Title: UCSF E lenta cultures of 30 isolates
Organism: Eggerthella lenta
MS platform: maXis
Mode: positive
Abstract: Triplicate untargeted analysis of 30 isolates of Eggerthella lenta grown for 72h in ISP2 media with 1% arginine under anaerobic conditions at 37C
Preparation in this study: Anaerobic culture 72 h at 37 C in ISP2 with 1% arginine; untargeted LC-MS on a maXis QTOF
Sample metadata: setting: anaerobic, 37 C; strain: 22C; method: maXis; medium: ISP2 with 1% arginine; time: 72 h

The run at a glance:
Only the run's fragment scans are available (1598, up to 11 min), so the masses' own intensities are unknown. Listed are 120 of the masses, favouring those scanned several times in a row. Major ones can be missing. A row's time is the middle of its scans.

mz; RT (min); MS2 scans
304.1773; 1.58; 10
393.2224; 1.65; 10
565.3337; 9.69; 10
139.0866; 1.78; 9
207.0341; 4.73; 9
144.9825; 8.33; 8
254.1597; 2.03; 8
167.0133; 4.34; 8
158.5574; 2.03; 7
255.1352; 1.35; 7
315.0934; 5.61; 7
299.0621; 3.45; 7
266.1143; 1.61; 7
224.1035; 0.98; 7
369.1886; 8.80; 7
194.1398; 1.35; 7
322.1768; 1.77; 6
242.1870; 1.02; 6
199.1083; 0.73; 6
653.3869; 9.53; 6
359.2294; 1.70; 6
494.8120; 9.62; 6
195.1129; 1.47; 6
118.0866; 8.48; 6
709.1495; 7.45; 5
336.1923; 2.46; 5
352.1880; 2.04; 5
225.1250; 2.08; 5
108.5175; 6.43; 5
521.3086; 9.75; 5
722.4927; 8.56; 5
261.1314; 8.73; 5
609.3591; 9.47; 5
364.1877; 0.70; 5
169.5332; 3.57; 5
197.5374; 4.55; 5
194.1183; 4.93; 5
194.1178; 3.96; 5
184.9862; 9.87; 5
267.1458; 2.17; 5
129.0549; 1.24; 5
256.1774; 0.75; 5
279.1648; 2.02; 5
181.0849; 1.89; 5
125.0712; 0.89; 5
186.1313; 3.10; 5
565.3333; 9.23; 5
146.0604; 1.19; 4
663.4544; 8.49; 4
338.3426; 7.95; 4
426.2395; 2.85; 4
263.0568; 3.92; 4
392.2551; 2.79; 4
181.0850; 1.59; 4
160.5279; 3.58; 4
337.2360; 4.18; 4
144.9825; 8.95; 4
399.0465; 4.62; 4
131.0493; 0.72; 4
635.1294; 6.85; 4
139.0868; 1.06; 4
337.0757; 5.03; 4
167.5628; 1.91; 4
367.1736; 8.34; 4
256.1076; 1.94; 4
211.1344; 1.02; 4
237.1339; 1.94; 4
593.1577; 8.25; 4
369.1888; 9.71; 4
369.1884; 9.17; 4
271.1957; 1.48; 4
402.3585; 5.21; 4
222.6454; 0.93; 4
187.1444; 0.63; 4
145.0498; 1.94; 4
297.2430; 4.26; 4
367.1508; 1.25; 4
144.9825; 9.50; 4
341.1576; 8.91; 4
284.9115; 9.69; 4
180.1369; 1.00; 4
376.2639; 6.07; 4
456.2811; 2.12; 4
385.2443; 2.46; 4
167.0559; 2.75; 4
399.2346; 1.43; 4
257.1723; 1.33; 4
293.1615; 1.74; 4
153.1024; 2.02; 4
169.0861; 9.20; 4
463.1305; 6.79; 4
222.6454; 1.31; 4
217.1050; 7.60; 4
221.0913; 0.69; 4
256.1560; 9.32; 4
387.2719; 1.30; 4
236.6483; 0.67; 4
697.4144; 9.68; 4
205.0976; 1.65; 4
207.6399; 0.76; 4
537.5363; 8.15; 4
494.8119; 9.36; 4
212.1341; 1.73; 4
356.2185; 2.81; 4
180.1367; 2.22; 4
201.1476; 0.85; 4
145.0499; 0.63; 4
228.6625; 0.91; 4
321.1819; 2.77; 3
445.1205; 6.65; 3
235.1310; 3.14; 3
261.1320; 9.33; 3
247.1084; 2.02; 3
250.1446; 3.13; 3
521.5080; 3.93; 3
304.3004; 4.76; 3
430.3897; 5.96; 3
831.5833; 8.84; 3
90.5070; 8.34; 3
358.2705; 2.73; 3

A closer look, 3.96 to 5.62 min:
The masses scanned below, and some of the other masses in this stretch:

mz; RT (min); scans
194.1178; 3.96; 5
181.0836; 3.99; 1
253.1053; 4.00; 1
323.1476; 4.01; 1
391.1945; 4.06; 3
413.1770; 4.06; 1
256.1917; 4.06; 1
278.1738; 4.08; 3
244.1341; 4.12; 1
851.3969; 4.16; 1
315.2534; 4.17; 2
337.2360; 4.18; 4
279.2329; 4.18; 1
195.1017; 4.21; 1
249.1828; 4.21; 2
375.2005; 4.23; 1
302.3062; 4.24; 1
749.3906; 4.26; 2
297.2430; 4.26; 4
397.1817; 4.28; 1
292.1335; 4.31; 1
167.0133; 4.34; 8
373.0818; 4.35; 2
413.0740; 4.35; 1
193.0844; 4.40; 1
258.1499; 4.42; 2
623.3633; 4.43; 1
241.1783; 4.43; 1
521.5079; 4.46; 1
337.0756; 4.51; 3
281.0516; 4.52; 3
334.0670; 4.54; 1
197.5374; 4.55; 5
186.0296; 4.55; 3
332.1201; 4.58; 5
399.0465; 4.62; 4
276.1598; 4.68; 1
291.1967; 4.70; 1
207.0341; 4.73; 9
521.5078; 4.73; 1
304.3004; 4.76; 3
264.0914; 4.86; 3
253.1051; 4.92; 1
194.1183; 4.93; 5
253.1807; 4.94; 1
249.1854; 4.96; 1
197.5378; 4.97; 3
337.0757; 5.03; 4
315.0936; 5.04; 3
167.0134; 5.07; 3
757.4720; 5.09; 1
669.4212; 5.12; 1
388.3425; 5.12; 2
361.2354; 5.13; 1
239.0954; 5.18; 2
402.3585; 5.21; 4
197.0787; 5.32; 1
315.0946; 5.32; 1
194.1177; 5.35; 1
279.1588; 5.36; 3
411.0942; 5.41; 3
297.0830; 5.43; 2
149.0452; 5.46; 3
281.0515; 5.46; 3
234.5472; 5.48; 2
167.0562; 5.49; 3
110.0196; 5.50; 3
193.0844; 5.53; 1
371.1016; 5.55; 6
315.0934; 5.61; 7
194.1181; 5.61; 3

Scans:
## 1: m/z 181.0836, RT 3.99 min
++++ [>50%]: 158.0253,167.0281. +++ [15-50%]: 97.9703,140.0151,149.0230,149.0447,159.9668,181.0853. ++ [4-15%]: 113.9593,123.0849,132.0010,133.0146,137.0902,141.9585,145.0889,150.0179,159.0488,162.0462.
Ion formula probably C8H14NaO3+. This spectrum alone may not be enough to confirm it. Some main peaks are unassigned, so the spectrum may be mixed.

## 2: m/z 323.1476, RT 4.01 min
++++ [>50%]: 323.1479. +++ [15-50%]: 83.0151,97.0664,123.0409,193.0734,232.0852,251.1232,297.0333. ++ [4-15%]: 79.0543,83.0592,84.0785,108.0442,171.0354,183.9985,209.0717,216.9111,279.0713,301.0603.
Neutral losses: C3H9NO2 to 232.0852. Low-mass fragments fit 79.0543 C6H7+.

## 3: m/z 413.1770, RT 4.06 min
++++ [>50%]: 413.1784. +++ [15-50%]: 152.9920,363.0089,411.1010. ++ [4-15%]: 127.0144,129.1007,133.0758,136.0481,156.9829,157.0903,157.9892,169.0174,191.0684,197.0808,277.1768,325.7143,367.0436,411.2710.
Low-mass fragments fit 133.0758 C8H9N2+.

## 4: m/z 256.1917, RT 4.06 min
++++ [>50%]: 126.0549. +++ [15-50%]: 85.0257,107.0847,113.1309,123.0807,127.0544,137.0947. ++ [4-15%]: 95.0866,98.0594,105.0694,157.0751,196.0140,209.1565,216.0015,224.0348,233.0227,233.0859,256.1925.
Ion formula probably C14H26NO3+.

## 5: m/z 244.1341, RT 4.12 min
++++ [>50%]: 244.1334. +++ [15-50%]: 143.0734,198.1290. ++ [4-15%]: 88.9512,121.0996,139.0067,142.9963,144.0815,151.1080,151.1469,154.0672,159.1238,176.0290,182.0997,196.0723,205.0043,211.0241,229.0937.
Ion C15H18NO2+, likely [M+H]+ of C15H17NO2; structure open.

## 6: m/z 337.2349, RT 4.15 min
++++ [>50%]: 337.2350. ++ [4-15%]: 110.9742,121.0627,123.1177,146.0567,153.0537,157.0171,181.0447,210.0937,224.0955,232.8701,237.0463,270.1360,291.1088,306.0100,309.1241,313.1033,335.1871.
The ion is C18H34NaO4+. This ion alone may not settle the call.

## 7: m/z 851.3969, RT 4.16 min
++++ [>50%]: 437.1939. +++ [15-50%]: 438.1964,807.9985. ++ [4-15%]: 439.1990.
Ion formula probably C48H60NaO12+.

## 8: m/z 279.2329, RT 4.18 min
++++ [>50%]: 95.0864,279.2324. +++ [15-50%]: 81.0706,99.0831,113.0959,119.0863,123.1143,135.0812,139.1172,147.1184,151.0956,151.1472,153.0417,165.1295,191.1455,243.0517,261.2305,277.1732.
The ion is C18H31O2+.

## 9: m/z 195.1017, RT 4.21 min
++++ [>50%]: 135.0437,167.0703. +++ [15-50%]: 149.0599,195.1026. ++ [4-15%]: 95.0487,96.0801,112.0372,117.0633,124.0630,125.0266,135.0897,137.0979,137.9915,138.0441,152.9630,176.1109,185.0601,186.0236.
Ion C11H15O3+, likely [M+H]+ of C11H14O3; structure open.
Peaks:
- 95.0487 C6H7O+
- 135.0437 C8H7O2+ (loss of C3H8O)
- 149.0599 C9H9O2+ (loss of C2H6O)
- 167.0703 C9H11O3+ (loss of C2H4)
- 195.1026 C11H15O3+ precursor

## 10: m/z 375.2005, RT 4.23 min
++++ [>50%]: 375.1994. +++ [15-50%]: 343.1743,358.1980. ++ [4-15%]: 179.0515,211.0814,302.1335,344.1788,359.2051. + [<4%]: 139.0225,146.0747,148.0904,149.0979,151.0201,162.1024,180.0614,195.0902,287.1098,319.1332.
Probably not a sample metabolite as such: iron adduct ion, FeC18H38NOCl+.

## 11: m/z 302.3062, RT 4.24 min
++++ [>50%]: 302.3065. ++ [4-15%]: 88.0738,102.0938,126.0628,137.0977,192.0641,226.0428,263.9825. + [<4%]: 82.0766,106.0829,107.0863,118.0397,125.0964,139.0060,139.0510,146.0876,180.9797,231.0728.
Ion formula probably C18H40NO2+.

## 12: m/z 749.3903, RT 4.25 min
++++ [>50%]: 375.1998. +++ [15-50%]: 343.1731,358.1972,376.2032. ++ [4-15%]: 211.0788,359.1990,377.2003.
Ion formula probably C44H61O6S2+. This ion alone may not settle the call.
Peaks:
- 211.0788 C11H15O2S+
- 343.1731 C21H27O2S+
- 358.1972 C22H30O2S+•
- 375.1998 C22H31O3S+
- 377.2003 C18H33O6S+

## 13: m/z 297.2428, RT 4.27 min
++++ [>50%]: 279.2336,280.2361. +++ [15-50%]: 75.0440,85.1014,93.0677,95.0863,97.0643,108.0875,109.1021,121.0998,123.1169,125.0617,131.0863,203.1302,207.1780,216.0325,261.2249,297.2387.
The ion is C18H33O3+. Some main peaks are unassigned, so the spectrum may be mixed.

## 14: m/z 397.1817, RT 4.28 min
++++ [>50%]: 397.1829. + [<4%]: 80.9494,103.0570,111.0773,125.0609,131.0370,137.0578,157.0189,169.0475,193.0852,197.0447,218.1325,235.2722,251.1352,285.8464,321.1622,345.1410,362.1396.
Ion formula probably C22H30NaO3S+. This ion alone may not settle the call.

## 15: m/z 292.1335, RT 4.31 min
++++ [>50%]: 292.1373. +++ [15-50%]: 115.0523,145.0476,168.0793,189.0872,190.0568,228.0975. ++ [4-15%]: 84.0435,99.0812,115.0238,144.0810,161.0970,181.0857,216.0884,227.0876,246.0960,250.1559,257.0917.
Low-mass fragments fit 144.0810 C10H10N+, 99.0812 C6H11O+. Formula candidates: C11H22N3O4S+, score 0.24.

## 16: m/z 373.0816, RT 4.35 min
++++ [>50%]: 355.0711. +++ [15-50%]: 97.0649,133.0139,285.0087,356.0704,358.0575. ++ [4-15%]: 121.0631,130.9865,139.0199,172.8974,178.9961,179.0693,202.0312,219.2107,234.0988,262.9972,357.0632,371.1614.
Reads as siloxane background ion. A better scan would help confirm this.

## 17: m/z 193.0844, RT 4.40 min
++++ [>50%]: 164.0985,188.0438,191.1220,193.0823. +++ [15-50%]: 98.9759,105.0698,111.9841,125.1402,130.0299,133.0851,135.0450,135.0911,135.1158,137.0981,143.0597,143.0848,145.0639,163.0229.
Low-mass fragments fit 105.0698 C8H9+.

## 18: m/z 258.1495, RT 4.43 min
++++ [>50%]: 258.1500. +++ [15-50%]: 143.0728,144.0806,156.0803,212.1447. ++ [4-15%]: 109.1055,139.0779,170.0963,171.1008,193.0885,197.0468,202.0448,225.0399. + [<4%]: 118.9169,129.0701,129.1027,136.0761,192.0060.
Ion C16H20NO2+, likely [M+H]+ of C16H19NO2; structure open.
Peaks:
- 129.0701 C10H9+
- 136.0761 C8H10NO+
- 143.0728 C10H9N+•
- 144.0806 C10H10N+
- 156.0803 C11H10N+
- 170.0963 C12H12N+ (loss of C4H8O2)
- 193.0885 C14H11N+•
- 212.1447 C15H18N+ (loss of CH2O2)
- 258.1500 C16H20NO2+ precursor
Chance of each structure for C16H19NO2 [M+H]+:
- 4-methyl-2-(naphthalen-2-ylamino)pentanoic acid, CC(C)CC(Nc1ccc2ccccc2c1)C(=O)O (0.14)
- not listed (0.86)

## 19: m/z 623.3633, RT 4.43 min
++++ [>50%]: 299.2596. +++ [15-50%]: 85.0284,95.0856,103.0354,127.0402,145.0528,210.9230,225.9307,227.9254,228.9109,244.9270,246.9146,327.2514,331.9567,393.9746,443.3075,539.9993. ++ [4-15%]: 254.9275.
Neutral losses: C12H20O10 to 299.2596. Low-mass fragments fit 127.0402 C6H7O3+, 95.0856 C7H11+, 85.0284 C4H5O2+.

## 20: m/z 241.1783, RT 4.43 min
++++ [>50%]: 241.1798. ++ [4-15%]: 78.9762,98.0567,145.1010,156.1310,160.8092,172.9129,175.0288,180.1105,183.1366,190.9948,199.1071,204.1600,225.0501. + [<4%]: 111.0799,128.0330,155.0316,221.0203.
Not annotated.

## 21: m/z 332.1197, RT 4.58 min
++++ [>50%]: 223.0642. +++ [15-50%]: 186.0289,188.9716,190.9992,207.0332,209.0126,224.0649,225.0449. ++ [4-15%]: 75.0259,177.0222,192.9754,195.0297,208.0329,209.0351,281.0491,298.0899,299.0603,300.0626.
Reads as siloxane background ion.

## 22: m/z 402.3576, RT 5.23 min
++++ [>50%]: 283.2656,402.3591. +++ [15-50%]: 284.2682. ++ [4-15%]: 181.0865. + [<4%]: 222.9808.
The ion is C23H48NO4+. A better scan would help confirm this.

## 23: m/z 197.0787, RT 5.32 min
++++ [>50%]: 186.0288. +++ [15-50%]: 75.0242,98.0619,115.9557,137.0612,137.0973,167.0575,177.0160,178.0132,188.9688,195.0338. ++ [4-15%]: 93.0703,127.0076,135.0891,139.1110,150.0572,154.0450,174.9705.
Ion formula probably C8H14NaO4+. This spectrum alone may not be enough to confirm it. Some main peaks are unassigned, so the spectrum may be mixed.

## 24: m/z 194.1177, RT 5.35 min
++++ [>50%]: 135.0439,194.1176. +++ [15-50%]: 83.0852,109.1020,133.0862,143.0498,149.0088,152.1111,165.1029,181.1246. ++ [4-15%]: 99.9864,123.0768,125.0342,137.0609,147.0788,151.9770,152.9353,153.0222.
Ion formula probably C11H16NO2+.

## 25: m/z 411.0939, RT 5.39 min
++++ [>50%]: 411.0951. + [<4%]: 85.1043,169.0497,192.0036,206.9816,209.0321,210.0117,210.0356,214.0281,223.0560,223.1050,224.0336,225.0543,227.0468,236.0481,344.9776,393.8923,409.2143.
Ion formula probably C20H15F3N2NaO3+. This ion alone may not settle the call.
Peaks:
- 169.0497 C9H8NNaO+•
- 192.0036 C8H2F3NNa+
- 225.0543 C14H9O3+
- 411.0951 C20H15F3N2NaO3+ precursor

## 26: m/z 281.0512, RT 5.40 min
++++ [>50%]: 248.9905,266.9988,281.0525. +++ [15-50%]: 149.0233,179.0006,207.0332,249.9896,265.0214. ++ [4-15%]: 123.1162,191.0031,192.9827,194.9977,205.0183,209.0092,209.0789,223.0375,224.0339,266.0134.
No annotation.

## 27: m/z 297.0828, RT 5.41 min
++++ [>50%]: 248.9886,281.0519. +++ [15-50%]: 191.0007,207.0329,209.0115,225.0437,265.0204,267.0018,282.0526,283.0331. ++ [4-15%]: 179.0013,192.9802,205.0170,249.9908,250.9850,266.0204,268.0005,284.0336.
Reads as siloxane background ion. A better scan would help confirm this.

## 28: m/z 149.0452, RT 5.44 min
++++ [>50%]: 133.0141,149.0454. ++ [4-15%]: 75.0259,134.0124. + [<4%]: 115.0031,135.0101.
Ion formula probably C5H9O5+. A better scan would help confirm this.
Peaks:
- 115.0031 C4H3O4+
- 133.0141 C4H5O5+ (loss of CH4)
- 149.0454 C5H9O5+ precursor

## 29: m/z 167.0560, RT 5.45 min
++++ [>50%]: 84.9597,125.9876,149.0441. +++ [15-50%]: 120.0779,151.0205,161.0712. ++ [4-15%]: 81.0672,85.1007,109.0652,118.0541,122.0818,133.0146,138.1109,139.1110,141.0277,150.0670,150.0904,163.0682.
Reads as siloxane background ion. A better scan would help confirm this.

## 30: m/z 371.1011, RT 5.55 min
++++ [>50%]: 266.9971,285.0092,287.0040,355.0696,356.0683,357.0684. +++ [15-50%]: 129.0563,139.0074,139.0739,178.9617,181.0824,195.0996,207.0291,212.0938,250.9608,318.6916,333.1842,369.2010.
Reads as siloxane background ion.

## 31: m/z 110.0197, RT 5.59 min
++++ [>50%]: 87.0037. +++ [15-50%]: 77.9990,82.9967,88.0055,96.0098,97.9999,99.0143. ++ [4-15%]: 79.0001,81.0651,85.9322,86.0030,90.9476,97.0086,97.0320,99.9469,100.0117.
Reads as inorganic or metal-containing ion.

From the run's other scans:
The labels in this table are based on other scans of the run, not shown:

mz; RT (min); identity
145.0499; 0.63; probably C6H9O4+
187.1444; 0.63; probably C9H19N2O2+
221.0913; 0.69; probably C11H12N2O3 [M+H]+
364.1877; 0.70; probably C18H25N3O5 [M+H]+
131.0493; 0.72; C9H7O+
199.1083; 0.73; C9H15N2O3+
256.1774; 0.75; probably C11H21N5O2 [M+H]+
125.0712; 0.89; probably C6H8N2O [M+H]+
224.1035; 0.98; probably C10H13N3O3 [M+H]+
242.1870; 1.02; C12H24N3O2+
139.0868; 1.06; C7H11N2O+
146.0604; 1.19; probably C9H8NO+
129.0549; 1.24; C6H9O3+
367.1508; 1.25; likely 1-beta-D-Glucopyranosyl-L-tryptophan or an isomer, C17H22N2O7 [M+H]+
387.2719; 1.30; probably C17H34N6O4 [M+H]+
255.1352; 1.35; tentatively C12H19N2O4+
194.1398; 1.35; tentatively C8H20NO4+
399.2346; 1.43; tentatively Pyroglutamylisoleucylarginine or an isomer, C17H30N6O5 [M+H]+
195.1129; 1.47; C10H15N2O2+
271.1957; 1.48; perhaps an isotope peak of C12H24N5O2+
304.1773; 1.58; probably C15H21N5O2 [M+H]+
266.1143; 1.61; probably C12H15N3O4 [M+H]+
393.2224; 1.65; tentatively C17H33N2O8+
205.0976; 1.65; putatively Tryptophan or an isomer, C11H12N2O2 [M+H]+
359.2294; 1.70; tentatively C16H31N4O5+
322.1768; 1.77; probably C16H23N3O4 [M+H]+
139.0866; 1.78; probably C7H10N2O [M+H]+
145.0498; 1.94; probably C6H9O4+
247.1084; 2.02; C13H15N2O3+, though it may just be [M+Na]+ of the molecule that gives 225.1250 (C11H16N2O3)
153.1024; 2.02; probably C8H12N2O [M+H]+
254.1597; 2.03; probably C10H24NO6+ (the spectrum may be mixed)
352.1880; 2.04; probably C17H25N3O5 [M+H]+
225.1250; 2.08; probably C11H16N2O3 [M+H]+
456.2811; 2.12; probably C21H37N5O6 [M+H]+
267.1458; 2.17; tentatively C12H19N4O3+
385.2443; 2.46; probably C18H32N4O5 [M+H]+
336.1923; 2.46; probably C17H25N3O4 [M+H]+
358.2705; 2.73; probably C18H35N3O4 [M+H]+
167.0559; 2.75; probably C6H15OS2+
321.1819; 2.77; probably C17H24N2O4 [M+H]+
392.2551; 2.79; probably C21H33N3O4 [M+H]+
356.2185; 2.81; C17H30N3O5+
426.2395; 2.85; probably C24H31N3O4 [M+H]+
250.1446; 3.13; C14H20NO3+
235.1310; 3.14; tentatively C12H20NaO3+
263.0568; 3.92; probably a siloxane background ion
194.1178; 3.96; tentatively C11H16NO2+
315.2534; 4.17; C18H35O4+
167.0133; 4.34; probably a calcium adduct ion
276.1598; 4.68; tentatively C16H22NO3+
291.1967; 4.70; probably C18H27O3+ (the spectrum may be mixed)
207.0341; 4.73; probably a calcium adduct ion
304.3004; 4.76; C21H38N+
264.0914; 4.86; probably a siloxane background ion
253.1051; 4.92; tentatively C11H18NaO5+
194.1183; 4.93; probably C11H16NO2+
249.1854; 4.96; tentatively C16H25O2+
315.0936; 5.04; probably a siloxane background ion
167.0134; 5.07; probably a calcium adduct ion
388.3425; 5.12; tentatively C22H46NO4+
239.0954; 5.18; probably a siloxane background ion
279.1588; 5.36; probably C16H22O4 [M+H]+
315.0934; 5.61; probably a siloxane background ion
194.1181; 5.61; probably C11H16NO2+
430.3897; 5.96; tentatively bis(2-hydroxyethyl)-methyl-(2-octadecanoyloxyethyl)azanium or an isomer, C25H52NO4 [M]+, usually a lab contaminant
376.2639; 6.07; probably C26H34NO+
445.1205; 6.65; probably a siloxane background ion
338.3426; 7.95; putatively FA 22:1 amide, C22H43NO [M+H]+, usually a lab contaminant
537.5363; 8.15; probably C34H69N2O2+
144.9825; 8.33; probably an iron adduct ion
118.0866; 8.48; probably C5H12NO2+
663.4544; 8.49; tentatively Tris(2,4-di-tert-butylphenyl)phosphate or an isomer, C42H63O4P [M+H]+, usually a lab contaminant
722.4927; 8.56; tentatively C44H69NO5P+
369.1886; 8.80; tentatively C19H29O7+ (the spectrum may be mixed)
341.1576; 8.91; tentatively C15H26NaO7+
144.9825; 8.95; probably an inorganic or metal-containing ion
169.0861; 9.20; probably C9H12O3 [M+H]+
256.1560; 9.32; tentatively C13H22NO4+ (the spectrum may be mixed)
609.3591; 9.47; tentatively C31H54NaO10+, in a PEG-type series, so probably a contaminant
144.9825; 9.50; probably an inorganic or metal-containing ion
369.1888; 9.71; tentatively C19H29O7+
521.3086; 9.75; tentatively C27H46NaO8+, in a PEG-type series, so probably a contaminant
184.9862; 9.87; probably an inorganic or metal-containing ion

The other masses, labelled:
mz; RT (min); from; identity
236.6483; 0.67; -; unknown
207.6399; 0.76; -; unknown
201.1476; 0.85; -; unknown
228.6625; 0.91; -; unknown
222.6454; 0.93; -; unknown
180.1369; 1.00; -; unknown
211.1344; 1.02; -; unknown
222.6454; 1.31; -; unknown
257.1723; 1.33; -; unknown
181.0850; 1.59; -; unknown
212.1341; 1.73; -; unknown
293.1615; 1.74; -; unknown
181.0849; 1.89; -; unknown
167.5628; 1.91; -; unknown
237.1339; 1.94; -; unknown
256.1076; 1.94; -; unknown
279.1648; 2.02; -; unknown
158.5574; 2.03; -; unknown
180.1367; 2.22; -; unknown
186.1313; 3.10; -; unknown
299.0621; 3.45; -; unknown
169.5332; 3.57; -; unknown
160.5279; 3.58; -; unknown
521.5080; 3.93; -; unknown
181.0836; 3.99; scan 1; tentatively C8H14NaO3+ (the spectrum may be mixed)
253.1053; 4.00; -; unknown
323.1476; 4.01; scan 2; unknown
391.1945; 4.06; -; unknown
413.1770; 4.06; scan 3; unknown
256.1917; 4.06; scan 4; tentatively C14H26NO3+
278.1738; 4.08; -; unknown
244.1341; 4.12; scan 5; probably C15H17NO2 [M+H]+
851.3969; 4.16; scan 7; tentatively C48H60NaO12+
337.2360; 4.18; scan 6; probably C18H34NaO4+
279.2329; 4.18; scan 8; probably C18H31O2+
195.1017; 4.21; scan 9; probably C11H14O3 [M+H]+
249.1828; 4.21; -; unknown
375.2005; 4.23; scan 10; probably an iron adduct ion
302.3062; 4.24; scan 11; tentatively C18H40NO2+
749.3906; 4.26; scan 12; tentatively C44H61O6S2+
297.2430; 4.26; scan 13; probably C18H33O3+ (the spectrum may be mixed)
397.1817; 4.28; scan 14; tentatively C22H30NaO3S+
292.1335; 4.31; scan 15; unknown
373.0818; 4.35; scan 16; probably a siloxane background ion
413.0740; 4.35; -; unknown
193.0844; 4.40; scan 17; unknown
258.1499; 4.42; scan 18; probably C16H19NO2 [M+H]+
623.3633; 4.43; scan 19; unknown
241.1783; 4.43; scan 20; unknown
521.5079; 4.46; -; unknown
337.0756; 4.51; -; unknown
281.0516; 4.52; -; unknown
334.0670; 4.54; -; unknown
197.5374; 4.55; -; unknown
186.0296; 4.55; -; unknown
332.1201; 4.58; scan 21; probably a siloxane background ion
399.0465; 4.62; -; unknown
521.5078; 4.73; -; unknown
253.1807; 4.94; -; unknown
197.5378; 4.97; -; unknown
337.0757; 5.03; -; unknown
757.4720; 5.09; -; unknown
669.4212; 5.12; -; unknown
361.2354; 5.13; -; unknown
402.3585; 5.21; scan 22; probably C23H48NO4+
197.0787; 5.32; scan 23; tentatively C8H14NaO4+ (the spectrum may be mixed)
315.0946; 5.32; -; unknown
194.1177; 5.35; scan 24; tentatively C11H16NO2+
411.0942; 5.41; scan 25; tentatively C20H15F3N2NaO3+
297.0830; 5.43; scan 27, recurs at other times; probably a siloxane background ion (perhaps background, or a peak's tail)
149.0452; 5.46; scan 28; tentatively C5H9O5+
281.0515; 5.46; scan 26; unknown
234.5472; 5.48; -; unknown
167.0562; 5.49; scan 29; probably a siloxane background ion
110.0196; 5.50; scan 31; probably an inorganic or metal-containing ion
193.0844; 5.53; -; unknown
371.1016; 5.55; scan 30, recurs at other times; probably a siloxane background ion (perhaps background, or a peak's tail)
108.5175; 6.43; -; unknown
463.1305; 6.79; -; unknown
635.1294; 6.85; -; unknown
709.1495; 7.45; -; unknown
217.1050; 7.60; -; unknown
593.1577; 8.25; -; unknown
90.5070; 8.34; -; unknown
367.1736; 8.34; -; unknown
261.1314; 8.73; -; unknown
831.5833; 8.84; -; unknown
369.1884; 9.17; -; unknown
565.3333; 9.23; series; probably an ethoxylated polymer, one of a series with steps of C2H4O
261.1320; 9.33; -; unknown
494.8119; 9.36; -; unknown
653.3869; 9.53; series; probably an ethoxylated polymer, one of a series with steps of C2H4O
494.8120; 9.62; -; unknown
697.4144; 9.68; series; probably an ethoxylated polymer, one of a series with steps of C2H4O
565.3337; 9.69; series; probably an ethoxylated polymer, one of a series with steps of C2H4O
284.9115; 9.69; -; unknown